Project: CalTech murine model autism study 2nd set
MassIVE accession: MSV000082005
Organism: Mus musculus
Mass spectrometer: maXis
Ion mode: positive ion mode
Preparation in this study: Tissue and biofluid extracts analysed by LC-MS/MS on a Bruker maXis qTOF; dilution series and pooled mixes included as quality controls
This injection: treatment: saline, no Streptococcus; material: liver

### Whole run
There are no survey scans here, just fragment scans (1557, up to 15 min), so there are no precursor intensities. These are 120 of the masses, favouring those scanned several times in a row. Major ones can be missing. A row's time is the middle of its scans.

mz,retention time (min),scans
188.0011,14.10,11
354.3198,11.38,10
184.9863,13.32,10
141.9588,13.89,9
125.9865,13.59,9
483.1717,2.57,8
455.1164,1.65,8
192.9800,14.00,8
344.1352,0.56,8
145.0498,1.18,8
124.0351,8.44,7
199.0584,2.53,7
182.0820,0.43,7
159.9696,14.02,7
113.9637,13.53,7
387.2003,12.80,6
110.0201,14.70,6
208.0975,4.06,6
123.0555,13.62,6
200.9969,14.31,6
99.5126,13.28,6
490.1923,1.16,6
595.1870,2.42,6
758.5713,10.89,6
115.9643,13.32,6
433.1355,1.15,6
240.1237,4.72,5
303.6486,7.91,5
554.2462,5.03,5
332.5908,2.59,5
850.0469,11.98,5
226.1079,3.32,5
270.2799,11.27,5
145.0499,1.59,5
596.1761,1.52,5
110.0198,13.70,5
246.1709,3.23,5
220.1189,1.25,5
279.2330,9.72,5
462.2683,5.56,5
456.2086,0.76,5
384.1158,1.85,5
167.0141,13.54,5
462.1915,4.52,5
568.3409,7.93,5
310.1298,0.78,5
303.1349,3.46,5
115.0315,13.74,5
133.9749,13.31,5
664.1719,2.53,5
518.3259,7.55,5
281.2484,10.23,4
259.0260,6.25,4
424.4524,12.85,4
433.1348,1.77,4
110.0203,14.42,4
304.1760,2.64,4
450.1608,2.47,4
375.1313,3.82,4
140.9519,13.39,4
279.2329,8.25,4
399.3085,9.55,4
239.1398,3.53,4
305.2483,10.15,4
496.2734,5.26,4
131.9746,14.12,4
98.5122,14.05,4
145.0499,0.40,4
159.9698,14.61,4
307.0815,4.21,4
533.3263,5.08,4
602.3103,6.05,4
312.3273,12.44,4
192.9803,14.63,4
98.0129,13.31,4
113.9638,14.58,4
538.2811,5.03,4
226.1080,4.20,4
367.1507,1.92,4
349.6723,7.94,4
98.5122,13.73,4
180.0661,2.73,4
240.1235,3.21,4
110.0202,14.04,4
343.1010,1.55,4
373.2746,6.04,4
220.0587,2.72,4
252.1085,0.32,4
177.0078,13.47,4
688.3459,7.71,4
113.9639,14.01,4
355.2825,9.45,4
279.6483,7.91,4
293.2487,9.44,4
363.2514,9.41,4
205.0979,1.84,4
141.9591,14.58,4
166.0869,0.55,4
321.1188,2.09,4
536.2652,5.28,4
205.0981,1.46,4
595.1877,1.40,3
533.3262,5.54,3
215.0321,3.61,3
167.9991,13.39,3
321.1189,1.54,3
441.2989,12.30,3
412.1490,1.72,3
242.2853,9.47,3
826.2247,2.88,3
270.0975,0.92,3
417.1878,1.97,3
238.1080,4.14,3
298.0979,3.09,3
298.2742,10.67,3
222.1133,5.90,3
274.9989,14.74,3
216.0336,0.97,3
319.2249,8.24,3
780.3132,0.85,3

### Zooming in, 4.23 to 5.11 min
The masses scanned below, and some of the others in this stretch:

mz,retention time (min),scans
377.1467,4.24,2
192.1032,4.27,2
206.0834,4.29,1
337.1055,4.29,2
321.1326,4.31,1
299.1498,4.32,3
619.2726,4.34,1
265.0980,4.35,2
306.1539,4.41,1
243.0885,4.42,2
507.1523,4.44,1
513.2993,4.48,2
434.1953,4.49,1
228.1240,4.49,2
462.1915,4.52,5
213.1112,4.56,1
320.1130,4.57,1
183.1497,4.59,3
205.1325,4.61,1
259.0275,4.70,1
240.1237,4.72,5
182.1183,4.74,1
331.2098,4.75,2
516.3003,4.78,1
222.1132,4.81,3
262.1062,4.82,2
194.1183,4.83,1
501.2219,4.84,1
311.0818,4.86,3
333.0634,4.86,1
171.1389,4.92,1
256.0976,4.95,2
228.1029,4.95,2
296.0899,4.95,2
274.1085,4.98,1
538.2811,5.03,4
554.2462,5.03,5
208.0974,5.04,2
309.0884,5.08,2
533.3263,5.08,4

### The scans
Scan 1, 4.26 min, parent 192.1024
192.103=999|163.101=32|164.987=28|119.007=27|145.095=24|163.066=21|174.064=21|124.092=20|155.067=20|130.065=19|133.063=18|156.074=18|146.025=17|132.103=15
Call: Best ion formula, uncertain: C11H14NO2+.

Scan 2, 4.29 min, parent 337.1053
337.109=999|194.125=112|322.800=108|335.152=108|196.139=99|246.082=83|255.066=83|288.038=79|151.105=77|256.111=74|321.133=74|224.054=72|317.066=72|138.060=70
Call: Best ion formula, uncertain: C20H17O5+. This scan alone may not settle the call.

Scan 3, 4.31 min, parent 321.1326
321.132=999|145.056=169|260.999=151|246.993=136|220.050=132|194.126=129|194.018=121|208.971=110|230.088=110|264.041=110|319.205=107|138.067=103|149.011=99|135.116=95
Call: Composition C15H22NaO6+; not identified further. Another ion of the same compound would help confirm this.

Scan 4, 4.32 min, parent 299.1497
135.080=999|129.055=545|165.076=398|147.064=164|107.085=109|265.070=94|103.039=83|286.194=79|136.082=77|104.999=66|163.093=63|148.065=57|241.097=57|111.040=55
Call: Best ion formula, uncertain: C15H23O6+.
Assigned peaks:
- 165.076 = C6H13O5+ (C9H10O lost)
- 135.080 = C9H11O+ (C6H12O5 lost)
- 129.055 = C6H9O3+ (C9H14O3 lost)
- 107.085 = C8H11+ (C7H12O6 lost)
- 103.039 = C4H7O3+ (C11H16O3 lost)

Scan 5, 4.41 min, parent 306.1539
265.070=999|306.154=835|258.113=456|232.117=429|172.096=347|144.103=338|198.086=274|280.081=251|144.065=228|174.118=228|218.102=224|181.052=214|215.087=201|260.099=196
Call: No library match. No confident formula. By mass alone: 144.103 C7H14NO2+.

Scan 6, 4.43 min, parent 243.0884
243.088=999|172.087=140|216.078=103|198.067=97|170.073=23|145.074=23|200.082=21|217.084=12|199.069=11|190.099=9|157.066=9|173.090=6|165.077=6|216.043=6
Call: Putatively lumichrome (C12H10N4O2, [M+H]+): Cc1cc2nc3nc(O)nc(O)c3nc2cc1C.
Assigned peaks:
- 243.088 = C12H11N4O2+ precursor
- 216.078 = C11H10N3O2+ (HCN lost)
- 200.082 = C11H10N3O+ (HNCO lost)
- 198.067 = C11H8N3O+ (CH3NO lost)
- 172.087 = C10H10N3+ (C2HNO2 lost)

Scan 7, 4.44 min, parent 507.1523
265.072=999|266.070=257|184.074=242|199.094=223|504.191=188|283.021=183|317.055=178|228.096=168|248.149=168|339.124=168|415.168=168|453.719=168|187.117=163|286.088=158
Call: Elutes with scan 6, and the two masses fit one molecule, C12H10N4O2, as [M+H]+ there and [2M+Na]+ here. Likely lumichrome, Cc1cc2nc3[nH]c(=O)[nH]c(=O)c3nc2cc1C (C12H10N4O2, [2M+Na]+). Another ion of the same compound would help confirm this.
Assigned peaks:
- 286.088 = C19H12NO2+

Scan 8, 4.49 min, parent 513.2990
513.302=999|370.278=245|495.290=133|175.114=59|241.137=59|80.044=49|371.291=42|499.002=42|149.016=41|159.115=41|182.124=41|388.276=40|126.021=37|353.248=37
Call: Best ion formula, uncertain: C27H46O7P+. Another ion of the same compound would help confirm this.

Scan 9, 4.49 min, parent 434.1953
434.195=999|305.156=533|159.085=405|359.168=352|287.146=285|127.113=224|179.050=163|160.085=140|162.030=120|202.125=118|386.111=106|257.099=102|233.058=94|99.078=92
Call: Likely formula C18H31N3O7S ([M+H]+, ion C18H32N3O7S+). Class: Carboxylic acids and derivatives. This scan alone may not settle the call.
Assigned peaks:
- 434.195 = C18H32N3O7S+ precursor
- 359.168 = C15H25N3O7+•
- 305.156 = C16H23N3OS+•
- 287.146 = C16H21N3S+•
- 257.099 = C16H17OS+
- 202.125 = C10H20NOS+
- 162.030 = C7H4N3O2+
- 159.085 = C8H15OS+
- 127.113 = C8H15O+
Ranked candidates for C18H31N3O7S [M+H]+:
- CCCCCC(=O)CCSCC(NC(=O)CCC(N)C(=O)O)C(=O)NCC(=O)O (in silico) (0.15)
- not listed (0.85)

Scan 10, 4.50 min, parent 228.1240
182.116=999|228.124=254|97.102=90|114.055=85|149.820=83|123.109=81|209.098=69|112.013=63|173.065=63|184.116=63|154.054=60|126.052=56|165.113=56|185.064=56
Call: Composition C11H18NO4+; not identified further.

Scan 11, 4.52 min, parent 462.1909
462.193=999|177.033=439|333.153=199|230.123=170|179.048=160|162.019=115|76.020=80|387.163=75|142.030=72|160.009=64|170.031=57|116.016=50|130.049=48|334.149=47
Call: Likely formula C19H31N3O8S ([M+H]+, ion C19H32N3O8S+). This scan alone may not settle the call.
Assigned peaks:
- 462.193 = C19H32N3O8S+ precursor
- 387.163 = C16H25N3O8+•
- 230.123 = C11H20NO2S+
- 179.048 = C5H11N2O3S+
- 170.031 = C6H6N2O4+•
- 130.049 = C5H8NO3+
- 116.016 = C4H6NOS+

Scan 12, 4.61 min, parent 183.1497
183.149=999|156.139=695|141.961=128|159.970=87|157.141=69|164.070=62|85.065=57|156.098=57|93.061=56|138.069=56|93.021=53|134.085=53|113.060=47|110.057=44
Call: Best ion formula, uncertain: C10H19N2O+.
Assigned peaks:
- 183.149 = C10H19N2O+ precursor
- 156.139 = C9H18NO+ (HCN lost)
- 85.065 = C5H9O+ (C5H10N2 lost)

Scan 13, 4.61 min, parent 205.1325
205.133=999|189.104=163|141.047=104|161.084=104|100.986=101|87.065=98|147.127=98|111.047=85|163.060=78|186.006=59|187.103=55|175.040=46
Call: Best ion formula, uncertain: C10H18N2NaO+. This scan alone may not settle the call.

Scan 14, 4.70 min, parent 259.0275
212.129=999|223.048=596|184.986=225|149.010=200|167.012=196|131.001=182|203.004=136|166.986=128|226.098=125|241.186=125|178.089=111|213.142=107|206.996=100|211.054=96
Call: Reads as iron adduct ion (FeC9H15O5+). This scan alone may not settle the call.

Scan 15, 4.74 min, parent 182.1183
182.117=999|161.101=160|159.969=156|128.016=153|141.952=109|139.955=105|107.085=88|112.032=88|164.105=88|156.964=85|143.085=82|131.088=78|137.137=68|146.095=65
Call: Likely formula C10H15NO2 ([M+H]+, ion C10H16NO2+).

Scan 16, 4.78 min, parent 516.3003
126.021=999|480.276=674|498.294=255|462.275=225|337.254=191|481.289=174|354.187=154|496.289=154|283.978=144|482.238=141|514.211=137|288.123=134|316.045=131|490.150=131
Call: Likely formula C26H45NO7S ([M+H]+, ion C26H46NO7S+).

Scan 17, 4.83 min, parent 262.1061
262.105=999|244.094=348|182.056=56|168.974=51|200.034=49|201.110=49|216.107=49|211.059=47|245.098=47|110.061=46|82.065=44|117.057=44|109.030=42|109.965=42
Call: Composition C12H17NNaO4+; not identified further. Another ion of the same compound would help confirm this.

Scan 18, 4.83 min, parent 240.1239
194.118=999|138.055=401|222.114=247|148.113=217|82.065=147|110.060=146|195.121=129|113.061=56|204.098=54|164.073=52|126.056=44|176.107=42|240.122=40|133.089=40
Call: Likely formula C12H17NO4 ([M+H]+, ion C12H18NO4+).
Assigned peaks:
- 240.122 = C12H18NO4+ precursor
- 222.114 = C12H16NO3+ (H2O lost)
- 194.118 = C11H16NO2+ (CH2O2 lost)
- 176.107 = C11H14NO+ (CH2O2 + H2O lost)
- 148.113 = C10H14N+ (C2H4O4 lost)
- 138.055 = C7H8NO2+ (C5H10O2 lost)
- 126.056 = C6H8NO2+ (C6H10O2 lost)
- 110.060 = C6H8NO+ (C6H10O3 lost)
- 82.065 = C5H8N+ (C7H10O4 lost)

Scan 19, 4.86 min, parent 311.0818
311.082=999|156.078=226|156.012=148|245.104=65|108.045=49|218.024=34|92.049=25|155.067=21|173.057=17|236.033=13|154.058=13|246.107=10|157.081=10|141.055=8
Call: Neutral formula C12H14N4O4S ([M+H]+); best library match Sulfadimethoxine, SMILES COc1cc(NS(=O)(=O)c2ccc(N)cc2)nc(OC)n1. Alternative with the same formula: Sulfadoxine (COc1ncnc(NS(=O)(=O)c2ccc(N)cc2)c1OC).
Assigned peaks:
- 311.082 = C12H15N4O4S+ precursor
- 245.104 = C12H13N4O2+ (H2O2S lost)
- 218.024 = C6H8N3O4S+ (C6H7N lost)
- 173.057 = C6H9N2O4+ (C6H6N2S lost)
- 156.078 = C6H10N3O2+ (C6H5NO2S lost)
- 156.012 = C6H6NO2S+ (C6H9N3O2 lost)
- 108.045 = C6H6NO+
- 92.049 = C6H6N+

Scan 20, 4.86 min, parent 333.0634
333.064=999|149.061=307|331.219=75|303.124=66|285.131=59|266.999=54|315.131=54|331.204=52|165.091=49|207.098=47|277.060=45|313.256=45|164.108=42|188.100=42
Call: Elutes with scan 19, and together they fit one molecule, C12H14N4O4S, as [M+H]+ there and [M+Na]+ here. So this ion is probably C12H14N4NaO4S+.

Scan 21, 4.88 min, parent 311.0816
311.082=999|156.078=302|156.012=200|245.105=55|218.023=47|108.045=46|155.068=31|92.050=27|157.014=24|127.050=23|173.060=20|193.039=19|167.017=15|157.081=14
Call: [M+H]+ of C12H14N4O4S. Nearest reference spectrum Sulfadimethoxine, COc1cc(NS(=O)(=O)c2ccc(N)cc2)nc(OC)n1; the fit is partial, so an isomer is as likely. The isomer Sulfadoxine (COc1ncnc(NS(=O)(=O)c2ccc(N)cc2)c1OC) fits about as well.
Assigned peaks:
- 311.082 = C12H15N4O4S+ precursor
- 245.105 = C12H13N4O2+ (H2O2S lost)
- 218.023 = C6H8N3O4S+ (C6H7N lost)
- 156.078 = C6H10N3O2+ (C6H5NO2S lost)
- 156.012 = C6H6NO2S+ (C6H9N3O2 lost)
- 155.068 = C6H9N3O2+•
- 127.050 = C5H7N2O2+ (C7H8N2O2S lost)
- 108.045 = C6H6NO+
- 92.050 = C6H6N+

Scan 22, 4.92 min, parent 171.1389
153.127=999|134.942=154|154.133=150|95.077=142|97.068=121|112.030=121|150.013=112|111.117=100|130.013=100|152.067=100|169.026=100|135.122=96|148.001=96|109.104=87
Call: Likely formula C10H18O2 ([M+H]+, ion C10H19O2+).
Assigned peaks:
- 153.127 = C10H17O+ (H2O lost)
- 111.117 = C8H15+ (C2H4O2 lost)
Ranked candidates for C10H18O2 [M+H]+:
- delta-Decalactone, CCCCCC1CCCC(=O)O1 (0.22)
- gamma-Decalactone, CCCCCCC1CCC(=O)O1 (0.06)
- 3-hexenyl butyrate, CCC=CCCOC(=O)CCC (0.03)
- not listed (0.69)

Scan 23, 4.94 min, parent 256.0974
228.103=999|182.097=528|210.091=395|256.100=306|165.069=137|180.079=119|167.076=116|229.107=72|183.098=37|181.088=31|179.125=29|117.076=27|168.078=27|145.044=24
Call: Likely formula C15H13NO3 ([M+H]+, ion C15H14NO3+).
Assigned peaks:
- 256.100 = C15H14NO3+ precursor
- 228.103 = C14H14NO2+ (CO lost)
- 210.091 = C14H12NO+ (CH2O2 lost)
- 182.097 = C13H12N+ (C2H2O3 lost)
- 165.069 = C13H9+ (C2H5NO3 lost)
Ranked candidates for C15H13NO3 [M+H]+:
- O=Cc1ccc2n1C(Cc1ccccc1)C(=O)OC2 (0.25)
- not listed (0.75)

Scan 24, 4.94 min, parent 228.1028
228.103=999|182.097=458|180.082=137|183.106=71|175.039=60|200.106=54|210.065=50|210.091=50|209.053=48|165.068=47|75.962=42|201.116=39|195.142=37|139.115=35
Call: Likely formula C14H13NO2 ([M+H]+, ion C14H14NO2+).
Assigned peaks:
- 228.103 = C14H14NO2+ precursor
- 210.091 = C14H12NO+ (H2O lost)
- 183.106 = C13H13N+•
- 182.097 = C13H12N+ (CH2O2 lost)
- 180.082 = C13H10N+ (CH4O2 lost)

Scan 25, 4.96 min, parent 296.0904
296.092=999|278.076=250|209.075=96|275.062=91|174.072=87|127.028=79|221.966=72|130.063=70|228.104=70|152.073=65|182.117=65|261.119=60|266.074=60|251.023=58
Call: Best ion formula, uncertain: C15H15NNaO4+. Another ion of the same compound would help confirm this.

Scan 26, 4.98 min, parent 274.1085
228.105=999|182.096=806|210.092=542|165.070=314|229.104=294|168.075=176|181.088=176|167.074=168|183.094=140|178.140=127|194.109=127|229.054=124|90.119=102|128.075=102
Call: Likely formula C15H15NO4 ([M+H]+, ion C15H16NO4+).

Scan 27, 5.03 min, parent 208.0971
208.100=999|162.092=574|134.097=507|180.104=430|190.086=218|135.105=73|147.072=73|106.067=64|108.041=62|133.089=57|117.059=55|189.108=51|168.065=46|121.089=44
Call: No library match. No confident formula. Neutral losses: H2O to 190.086, CH2O2 to 162.092, C2H2O3 to 134.097. By mass alone: 134.097 C9H12N+.

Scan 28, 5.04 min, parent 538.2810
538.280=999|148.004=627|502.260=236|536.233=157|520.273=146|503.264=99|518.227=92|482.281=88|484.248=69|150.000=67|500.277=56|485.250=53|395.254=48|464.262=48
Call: Likely formula C26H45NO7S ([M+Na]+, ion C26H45NNaO7S+). Class: Steroids and steroid derivatives.
Assigned peaks:
- 538.280 = C26H45NNaO7S+ precursor
- 520.273 = C26H43NNaO6S+ (H2O lost)
- 464.262 = C23H39NNaO7+ (C3H6S lost)

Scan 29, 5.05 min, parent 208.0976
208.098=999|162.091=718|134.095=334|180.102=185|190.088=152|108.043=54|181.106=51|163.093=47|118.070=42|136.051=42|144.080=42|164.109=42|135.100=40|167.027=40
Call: Composition C11H14NO3+; not identified further.
Assigned peaks:
- 208.098 = C11H14NO3+ precursor
- 190.088 = C11H12NO2+ (H2O lost)
- 180.102 = C10H14NO2+ (CO lost)
- 162.091 = C10H12NO+ (CH2O2 lost)
- 144.080 = C10H10N+ (CH2O2 + H2O lost)
Ranked candidates for C11H13NO3 [M+H]+:
- CC(C)C1C(=O)OCc2ccc(C=O)n21 (0.18)
- not listed (0.82)

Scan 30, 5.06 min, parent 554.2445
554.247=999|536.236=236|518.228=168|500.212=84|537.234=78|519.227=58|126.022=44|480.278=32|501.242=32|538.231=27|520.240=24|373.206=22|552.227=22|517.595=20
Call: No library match. No confident formula. Neutral losses: H2O to 536.236, 3 H2O to 500.212.

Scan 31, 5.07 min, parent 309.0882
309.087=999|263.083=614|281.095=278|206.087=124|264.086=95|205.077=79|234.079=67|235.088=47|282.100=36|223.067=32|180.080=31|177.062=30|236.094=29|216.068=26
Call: Best ion formula, uncertain: C17H13N2O4+. This scan alone may not settle the call.
Assigned peaks:
- 309.087 = C17H13N2O4+ precursor
- 263.083 = C16H11N2O2+ (CH2O2 lost)
- 235.088 = C15H11N2O+ (C2H2O3 lost)
- 234.079 = C15H10N2O+•
- 205.077 = C14H9N2+ (C3H4O4 lost)
- 180.080 = C13H10N+ (C4H3NO4 lost)
Ranked candidates for C17H12N2O4 [M+H]+:
- Flazin, O=C(O)c1cc2c([nH]c3ccccc32)c(-c2ccc(CO)o2)n1 (0.18)
- not listed (0.82)

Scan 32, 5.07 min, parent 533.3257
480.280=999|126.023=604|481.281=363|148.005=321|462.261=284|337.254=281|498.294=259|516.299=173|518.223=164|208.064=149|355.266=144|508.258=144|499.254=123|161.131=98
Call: Comes out with scan 28, and together they fit one molecule, C26H45NO7S, as [M+Na]+ there and [M+NH4]+ here. Tentatively taurohyocholic acid, CC(CCC(=O)NCCS(=O)(=O)O)C1CCC2C3C(O)C(O)C4CC(O)CCC4(C)C3CCC12C or a related isomer (C26H45NO7S, [M+NH4]+).
Assigned peaks:
- 516.299 = C26H46NO7S+ (NH3 lost)
- 480.280 = C26H42NO5S+ (2 H2O + NH3 lost)
- 208.064 = C7H14NO4S+
- 148.005 = C4H6NO3S+
- 126.023 = C2H8NO3S+
Ranked candidates for C26H45NO7S [M+NH4]+:
- taurohyocholic acid, CC(CCC(=O)NCCS(=O)(=O)O)C1CCC2C3C(O)C(O)C4CC(O)CCC4(C)C3CCC12C (0.12)
- not listed (0.88)

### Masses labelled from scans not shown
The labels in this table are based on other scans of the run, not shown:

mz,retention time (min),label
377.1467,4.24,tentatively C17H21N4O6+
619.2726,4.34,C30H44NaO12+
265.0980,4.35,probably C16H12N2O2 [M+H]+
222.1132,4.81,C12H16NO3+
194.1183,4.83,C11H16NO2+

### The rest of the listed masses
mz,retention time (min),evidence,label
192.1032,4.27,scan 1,tentatively C11H14NO2+
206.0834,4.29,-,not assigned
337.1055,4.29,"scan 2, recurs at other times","tentatively C20H17O5+ (perhaps background, or a peak's tail)"
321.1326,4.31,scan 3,probably C15H22NaO6+
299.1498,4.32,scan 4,tentatively C15H23O6+
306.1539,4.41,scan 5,not assigned
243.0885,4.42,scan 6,"putatively lumichrome, C12H10N4O2 [M+H]+"
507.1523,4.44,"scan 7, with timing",probably [2M+Na]+ of the molecule that gives 243.0885 (putatively lumichrome)
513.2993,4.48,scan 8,tentatively C27H46O7P+
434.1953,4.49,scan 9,probably C18H31N3O7S [M+H]+
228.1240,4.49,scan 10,probably C11H18NO4+
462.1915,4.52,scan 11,probably C19H31N3O8S [M+H]+
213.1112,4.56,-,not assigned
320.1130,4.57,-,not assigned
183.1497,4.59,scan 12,tentatively C10H19N2O+
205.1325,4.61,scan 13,tentatively C10H18N2NaO+
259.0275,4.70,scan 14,probably an iron adduct ion
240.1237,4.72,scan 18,probably C12H17NO4 [M+H]+
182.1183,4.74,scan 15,probably C10H15NO2 [M+H]+
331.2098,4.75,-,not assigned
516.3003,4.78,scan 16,probably C26H45NO7S [M+H]+
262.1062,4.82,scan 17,probably C12H17NNaO4+
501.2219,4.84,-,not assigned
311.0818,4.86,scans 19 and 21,"putatively Sulfadimethoxine or an isomer, C12H14N4O4S [M+H]+, often an added standard"
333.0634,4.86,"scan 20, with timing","probably [M+Na]+ of the molecule that gives 311.0818 (putatively Sulfadimethoxine or an isomer), often an added standard"
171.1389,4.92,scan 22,probably C10H18O2 [M+H]+
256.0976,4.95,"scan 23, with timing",probably [M+H-H2O]+ of the molecule that gives 274.1085 (C15H15NO4)
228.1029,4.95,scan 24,probably C14H13NO2 [M+H]+
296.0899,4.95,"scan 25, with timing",probably [M+Na]+ of the molecule that gives 274.1085 (C15H15NO4)
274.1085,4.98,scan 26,probably C15H15NO4 [M+H]+
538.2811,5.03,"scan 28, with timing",probably [M+Na]+ of the molecule that gives 533.3263 (tentatively taurohyocholic acid or an isomer)
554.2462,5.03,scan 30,not assigned
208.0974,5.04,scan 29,C11H14NO3+
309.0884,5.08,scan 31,tentatively C17H13N2O4+
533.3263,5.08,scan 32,"tentatively taurohyocholic acid or an isomer, C26H45NO7S [M+NH4]+"

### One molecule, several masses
- At 4.42 min, 2 masses probably come from one molecule, putatively lumichrome (C12H10N4O2): 243.0885 [M+H]+ and 507.1523 [2M+Na]+.
- At 4.86 min, 2 masses probably come from one molecule, putatively Sulfadimethoxine or an isomer (C12H14N4O4S), often an added standard: 311.0818 [M+H]+ and 333.0634 [M+Na]+.
- At 4.98 min, 3 masses probably come from one molecule, C15H15NO4: 274.1085 [M+H]+, 296.0899 [M+Na]+ and 256.0976 [M+H-H2O]+.
- At 5.08 min, 2 masses probably come from one molecule, tentatively taurohyocholic acid or an isomer (C26H45NO7S): 533.3263 [M+NH4]+ and 538.2811 [M+Na]+.